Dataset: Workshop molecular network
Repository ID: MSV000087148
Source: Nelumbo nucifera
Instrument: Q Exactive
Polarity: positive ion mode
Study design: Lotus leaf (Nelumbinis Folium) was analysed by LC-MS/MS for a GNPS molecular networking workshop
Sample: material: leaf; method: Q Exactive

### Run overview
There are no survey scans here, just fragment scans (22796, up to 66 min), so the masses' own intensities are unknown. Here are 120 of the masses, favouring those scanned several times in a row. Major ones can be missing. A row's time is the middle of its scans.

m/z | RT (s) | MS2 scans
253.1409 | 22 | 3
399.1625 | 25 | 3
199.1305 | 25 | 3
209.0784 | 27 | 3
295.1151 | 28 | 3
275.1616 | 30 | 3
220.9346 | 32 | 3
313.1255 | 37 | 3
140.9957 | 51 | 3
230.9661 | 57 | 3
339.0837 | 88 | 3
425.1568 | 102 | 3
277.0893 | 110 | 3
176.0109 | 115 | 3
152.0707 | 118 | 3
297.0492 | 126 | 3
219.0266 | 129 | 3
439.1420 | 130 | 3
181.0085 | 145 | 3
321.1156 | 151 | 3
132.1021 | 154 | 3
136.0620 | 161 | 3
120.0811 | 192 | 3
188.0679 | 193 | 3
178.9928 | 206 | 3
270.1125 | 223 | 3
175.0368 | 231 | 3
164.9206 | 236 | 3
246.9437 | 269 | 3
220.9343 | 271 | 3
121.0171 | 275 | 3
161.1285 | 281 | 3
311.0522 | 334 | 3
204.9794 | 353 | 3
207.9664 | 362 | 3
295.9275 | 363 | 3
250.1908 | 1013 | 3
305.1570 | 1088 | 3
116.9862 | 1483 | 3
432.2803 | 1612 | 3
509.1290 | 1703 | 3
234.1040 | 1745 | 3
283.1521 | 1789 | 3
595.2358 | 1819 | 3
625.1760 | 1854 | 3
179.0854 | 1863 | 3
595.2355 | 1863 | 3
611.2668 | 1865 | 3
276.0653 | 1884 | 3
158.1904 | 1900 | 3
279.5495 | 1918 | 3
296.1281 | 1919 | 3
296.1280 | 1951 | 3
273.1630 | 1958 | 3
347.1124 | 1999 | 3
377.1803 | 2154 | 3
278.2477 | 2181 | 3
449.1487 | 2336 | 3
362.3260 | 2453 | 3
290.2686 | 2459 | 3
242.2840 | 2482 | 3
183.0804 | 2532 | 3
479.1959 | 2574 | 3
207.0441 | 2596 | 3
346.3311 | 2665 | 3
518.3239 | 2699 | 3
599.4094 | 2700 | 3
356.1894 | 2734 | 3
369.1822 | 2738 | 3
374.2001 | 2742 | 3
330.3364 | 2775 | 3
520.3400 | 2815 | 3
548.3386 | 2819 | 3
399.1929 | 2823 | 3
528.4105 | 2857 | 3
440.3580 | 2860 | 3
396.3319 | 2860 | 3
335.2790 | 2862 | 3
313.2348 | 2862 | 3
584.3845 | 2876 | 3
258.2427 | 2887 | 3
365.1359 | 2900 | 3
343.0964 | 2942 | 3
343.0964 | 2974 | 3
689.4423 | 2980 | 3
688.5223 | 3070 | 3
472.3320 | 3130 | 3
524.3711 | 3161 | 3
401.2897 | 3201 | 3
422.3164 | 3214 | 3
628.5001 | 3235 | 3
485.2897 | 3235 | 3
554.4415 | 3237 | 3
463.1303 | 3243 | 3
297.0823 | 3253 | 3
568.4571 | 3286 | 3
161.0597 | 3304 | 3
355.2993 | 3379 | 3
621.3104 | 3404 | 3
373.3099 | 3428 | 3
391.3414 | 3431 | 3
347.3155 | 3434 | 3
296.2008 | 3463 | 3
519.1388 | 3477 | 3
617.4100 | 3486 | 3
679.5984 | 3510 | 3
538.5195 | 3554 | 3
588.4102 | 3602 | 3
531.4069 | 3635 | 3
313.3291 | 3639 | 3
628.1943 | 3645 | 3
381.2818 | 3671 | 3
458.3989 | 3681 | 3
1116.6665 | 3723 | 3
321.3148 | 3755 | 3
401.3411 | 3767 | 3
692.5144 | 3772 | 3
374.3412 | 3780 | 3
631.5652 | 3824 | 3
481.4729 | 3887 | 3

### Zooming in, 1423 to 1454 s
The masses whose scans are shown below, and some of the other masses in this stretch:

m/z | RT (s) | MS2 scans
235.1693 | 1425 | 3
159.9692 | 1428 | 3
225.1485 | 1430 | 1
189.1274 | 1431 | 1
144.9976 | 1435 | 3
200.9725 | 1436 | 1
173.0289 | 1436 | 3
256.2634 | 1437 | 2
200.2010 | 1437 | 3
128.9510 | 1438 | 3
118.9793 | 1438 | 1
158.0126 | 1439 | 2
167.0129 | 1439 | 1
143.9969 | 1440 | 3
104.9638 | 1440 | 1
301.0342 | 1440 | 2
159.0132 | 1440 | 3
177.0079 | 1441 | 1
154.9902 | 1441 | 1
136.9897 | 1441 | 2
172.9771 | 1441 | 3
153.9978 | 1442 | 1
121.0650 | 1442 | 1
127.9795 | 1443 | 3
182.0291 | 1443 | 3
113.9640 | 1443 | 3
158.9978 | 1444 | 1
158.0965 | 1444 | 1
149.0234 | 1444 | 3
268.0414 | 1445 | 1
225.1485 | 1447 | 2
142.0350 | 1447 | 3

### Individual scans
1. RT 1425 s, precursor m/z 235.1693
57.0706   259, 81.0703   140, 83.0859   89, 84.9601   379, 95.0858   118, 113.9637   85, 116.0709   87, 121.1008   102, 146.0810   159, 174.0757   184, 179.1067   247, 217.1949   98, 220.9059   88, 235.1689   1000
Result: Ion formula C15H23O2+; adduct and structure open.

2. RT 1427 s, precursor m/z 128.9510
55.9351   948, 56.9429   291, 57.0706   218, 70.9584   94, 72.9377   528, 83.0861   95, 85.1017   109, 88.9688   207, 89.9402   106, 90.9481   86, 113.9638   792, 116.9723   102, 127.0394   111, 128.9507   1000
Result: Likely inorganic or metal-containing ion.

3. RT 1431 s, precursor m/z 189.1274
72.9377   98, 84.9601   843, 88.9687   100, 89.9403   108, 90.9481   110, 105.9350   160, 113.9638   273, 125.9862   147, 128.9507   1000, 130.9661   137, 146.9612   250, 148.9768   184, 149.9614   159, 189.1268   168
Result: Ion formula probably C13H17O+. This spectrum alone may not be enough to confirm it. Much of the strong signal is not assigned to this ion.

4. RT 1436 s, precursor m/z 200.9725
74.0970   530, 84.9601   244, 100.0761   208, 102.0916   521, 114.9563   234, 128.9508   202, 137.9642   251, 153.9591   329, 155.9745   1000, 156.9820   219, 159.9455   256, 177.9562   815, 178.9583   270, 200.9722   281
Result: Likely inorganic or metal-containing ion.

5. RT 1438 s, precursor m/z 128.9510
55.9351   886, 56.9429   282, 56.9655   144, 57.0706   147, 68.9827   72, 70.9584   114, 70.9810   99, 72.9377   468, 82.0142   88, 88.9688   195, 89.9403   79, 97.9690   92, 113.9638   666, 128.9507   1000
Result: Likely inorganic or metal-containing ion.

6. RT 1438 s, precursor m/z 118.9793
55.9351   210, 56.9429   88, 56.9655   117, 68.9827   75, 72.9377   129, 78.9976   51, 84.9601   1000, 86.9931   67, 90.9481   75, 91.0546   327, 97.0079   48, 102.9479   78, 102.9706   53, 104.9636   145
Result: Likely inorganic or metal-containing ion.

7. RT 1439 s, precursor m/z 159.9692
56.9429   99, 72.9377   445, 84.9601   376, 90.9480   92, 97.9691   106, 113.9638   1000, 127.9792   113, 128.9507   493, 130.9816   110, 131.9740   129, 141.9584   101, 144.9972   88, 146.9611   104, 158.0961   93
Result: Likely inorganic or metal-containing ion.

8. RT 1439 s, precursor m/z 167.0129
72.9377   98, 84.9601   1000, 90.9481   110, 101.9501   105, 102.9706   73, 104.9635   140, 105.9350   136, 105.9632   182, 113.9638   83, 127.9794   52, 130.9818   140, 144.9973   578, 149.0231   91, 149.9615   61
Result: Likely inorganic or metal-containing ion.

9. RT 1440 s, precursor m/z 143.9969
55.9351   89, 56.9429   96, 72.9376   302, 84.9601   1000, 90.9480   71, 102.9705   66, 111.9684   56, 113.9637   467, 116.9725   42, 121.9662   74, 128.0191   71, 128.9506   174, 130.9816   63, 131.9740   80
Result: Likely inorganic or metal-containing ion.

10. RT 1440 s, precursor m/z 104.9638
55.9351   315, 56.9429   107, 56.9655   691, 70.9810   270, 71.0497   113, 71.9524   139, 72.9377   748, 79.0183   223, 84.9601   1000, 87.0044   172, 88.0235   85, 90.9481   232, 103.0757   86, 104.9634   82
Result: Likely inorganic or metal-containing ion.

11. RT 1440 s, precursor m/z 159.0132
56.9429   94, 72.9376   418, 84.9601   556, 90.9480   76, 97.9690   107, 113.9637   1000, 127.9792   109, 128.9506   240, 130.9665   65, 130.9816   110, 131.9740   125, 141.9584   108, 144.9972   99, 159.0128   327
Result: Likely inorganic or metal-containing ion.

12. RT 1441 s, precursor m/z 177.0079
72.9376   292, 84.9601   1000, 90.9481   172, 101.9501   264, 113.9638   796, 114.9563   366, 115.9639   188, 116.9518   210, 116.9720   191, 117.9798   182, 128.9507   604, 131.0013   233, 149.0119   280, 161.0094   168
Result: Likely inorganic or metal-containing ion.

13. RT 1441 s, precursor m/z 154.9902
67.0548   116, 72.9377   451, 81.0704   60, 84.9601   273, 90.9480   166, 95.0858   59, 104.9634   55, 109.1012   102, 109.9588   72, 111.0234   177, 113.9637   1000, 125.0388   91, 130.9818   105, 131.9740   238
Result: Reads as iron adduct ion (FeC4H7N2O+).

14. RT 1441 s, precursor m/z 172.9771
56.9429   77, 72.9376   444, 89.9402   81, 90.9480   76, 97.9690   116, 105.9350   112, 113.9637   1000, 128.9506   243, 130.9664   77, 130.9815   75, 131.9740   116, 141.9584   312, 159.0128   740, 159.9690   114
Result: Likely inorganic or metal-containing ion.

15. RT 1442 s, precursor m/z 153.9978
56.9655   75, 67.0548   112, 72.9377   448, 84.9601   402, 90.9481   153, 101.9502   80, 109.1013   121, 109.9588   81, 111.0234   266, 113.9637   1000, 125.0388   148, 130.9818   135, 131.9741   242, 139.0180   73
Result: Unknown.

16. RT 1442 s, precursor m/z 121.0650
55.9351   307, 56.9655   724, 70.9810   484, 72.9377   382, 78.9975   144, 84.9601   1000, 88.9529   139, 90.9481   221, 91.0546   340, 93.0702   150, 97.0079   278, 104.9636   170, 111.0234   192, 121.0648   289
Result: Ion formula probably C8H9O+. This spectrum alone may not be enough to confirm it. Much of the strong signal is not assigned to this ion.

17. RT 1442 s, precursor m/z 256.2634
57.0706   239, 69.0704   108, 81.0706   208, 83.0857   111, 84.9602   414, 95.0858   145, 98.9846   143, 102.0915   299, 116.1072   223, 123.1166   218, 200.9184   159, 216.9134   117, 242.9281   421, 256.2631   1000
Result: Ion formula probably C16H34NO+.
Assigned peaks: m/z 57.0706 C4H9+ | m/z 69.0704 C5H9+ | m/z 81.0706 C6H9+ | m/z 83.0857 C6H11+ | m/z 95.0858 C7H11+ | m/z 102.0915 C5H12NO+ | m/z 116.1072 C6H14NO+ | m/z 123.1166 C9H15+ | m/z 256.2631 precursor

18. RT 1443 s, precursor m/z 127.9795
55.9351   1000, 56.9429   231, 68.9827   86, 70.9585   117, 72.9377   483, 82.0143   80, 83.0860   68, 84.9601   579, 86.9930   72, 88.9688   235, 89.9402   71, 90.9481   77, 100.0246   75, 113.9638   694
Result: Likely inorganic or metal-containing ion.

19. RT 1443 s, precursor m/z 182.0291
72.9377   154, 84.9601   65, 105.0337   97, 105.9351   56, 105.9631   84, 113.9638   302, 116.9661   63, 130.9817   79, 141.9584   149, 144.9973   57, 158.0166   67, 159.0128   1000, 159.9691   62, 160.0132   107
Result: Likely inorganic or metal-containing ion. This scan alone may not settle the call.

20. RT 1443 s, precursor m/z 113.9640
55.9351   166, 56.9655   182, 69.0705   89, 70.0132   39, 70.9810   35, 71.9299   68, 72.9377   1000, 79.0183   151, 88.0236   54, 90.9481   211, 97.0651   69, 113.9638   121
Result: Reads as iron adduct ion (FeC2H4NO+).

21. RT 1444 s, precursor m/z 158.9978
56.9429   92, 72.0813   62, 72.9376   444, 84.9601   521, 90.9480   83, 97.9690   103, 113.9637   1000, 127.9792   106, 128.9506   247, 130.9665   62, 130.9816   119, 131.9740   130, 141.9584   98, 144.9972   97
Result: Likely inorganic or metal-containing ion.

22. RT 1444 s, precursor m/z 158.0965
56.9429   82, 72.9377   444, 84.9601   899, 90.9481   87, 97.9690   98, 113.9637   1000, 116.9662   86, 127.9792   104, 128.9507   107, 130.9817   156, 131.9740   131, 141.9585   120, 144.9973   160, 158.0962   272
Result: Likely inorganic or metal-containing ion.

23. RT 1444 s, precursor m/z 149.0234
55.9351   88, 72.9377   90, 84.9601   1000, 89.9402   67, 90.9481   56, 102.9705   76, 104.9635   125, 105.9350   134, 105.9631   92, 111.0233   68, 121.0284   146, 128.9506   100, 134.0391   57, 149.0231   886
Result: Ion formula C8H5O3+; adduct and structure open. May be an in-source fragment. Much of the strong signal is not assigned to this ion.

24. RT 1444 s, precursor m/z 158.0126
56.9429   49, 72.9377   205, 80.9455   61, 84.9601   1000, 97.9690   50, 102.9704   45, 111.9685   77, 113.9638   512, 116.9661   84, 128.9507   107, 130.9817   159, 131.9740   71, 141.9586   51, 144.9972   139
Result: Likely inorganic or metal-containing ion.

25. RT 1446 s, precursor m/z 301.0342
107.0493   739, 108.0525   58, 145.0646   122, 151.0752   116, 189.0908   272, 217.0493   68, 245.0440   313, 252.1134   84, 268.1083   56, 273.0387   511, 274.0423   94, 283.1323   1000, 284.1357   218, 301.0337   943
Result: C15H9O7+; most likely C15H8O7 as [M+H]+. No structure assigned.

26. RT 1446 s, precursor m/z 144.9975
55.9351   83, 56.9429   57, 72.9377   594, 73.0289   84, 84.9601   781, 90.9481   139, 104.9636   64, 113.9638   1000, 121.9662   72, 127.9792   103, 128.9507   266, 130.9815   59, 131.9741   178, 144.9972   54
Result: Likely inorganic or metal-containing ion.

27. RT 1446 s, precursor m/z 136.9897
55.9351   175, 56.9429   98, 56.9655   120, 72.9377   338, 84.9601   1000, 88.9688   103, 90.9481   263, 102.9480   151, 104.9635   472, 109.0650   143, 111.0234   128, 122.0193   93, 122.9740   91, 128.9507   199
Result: Likely inorganic or metal-containing ion.

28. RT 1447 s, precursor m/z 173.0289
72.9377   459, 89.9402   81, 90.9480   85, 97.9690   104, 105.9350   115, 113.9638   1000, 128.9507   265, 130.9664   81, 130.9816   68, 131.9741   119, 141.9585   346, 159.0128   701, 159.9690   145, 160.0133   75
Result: Likely inorganic or metal-containing ion.

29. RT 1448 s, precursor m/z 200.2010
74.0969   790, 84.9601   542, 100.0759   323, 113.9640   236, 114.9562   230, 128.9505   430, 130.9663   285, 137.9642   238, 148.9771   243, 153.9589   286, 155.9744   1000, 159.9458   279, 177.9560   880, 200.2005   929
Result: C12H26NO+; most likely C12H25NO as [M+H]+. No structure assigned. Much of the strong signal is not assigned to this ion.

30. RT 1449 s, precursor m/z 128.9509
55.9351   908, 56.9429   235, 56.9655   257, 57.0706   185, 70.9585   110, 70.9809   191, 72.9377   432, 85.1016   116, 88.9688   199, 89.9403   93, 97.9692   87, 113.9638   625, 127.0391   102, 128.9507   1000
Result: Likely inorganic or metal-containing ion.

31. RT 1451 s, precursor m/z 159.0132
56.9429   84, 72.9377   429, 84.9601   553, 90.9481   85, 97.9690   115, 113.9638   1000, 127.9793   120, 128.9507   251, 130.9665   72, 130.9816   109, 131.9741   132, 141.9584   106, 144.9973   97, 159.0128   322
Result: Likely inorganic or metal-containing ion.

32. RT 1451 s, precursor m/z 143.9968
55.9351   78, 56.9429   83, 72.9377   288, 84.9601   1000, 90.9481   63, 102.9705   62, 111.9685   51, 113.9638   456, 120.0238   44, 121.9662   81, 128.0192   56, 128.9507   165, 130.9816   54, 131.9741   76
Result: Likely inorganic or metal-containing ion.

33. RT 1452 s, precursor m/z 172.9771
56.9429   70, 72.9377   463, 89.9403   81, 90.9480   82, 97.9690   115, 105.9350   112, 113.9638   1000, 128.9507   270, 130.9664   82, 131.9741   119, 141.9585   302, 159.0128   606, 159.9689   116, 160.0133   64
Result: Likely inorganic or metal-containing ion.

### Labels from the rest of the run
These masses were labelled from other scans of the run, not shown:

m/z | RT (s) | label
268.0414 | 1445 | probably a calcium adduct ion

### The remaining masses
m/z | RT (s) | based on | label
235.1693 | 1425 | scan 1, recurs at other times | probably C15H23O2+ (perhaps background, or a peak's tail)
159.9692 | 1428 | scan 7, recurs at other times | probably an inorganic or metal-containing ion (perhaps background, or a peak's tail)
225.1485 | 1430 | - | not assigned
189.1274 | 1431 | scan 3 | tentatively C13H17O+ (the spectrum may be mixed)
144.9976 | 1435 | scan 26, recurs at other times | probably an inorganic or metal-containing ion (perhaps background, or a peak's tail)
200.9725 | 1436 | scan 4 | probably an inorganic or metal-containing ion
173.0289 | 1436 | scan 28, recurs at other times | probably an inorganic or metal-containing ion (perhaps background, or a peak's tail)
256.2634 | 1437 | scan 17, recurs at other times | tentatively C16H34NO+ (perhaps background, or a peak's tail)
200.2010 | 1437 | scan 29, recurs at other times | probably C12H25NO [M+H]+ (the spectrum may be mixed) (perhaps background, or a peak's tail)
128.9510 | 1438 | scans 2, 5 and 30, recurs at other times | probably an inorganic or metal-containing ion (perhaps background, or a peak's tail)
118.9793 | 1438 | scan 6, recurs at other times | probably an inorganic or metal-containing ion (perhaps background, or a peak's tail)
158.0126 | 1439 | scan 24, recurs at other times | probably an inorganic or metal-containing ion (perhaps background, or a peak's tail)
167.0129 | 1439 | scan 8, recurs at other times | probably an inorganic or metal-containing ion (perhaps background, or a peak's tail)
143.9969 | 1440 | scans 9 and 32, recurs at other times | probably an inorganic or metal-containing ion (perhaps background, or a peak's tail)
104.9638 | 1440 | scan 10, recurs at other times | probably an inorganic or metal-containing ion (perhaps background, or a peak's tail)
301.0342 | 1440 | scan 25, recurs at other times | probably C15H8O7 [M+H]+ (perhaps background, or a peak's tail)
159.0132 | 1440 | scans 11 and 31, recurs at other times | probably an inorganic or metal-containing ion (perhaps background, or a peak's tail)
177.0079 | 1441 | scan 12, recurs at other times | probably an inorganic or metal-containing ion (perhaps background, or a peak's tail)
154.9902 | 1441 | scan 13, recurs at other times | probably an iron adduct ion (perhaps background, or a peak's tail)
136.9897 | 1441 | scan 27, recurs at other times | probably an inorganic or metal-containing ion (perhaps background, or a peak's tail)
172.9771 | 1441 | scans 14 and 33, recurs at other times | probably an inorganic or metal-containing ion (perhaps background, or a peak's tail)
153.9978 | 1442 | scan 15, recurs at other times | not assigned (perhaps background, or a peak's tail)
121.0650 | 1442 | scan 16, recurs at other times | tentatively C8H9O+ (the spectrum may be mixed) (perhaps background, or a peak's tail)
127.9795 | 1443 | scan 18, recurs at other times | probably an inorganic or metal-containing ion (perhaps background, or a peak's tail)
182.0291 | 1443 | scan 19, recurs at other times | probably an inorganic or metal-containing ion (perhaps background, or a peak's tail)
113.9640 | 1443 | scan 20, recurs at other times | probably an iron adduct ion (perhaps background, or a peak's tail)
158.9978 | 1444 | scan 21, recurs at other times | probably an inorganic or metal-containing ion (perhaps background, or a peak's tail)
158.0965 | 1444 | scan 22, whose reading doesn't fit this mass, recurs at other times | not assigned (perhaps background, or a peak's tail)
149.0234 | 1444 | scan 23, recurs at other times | probably C8H5O3+ (the spectrum may be mixed) (perhaps background, or a peak's tail)
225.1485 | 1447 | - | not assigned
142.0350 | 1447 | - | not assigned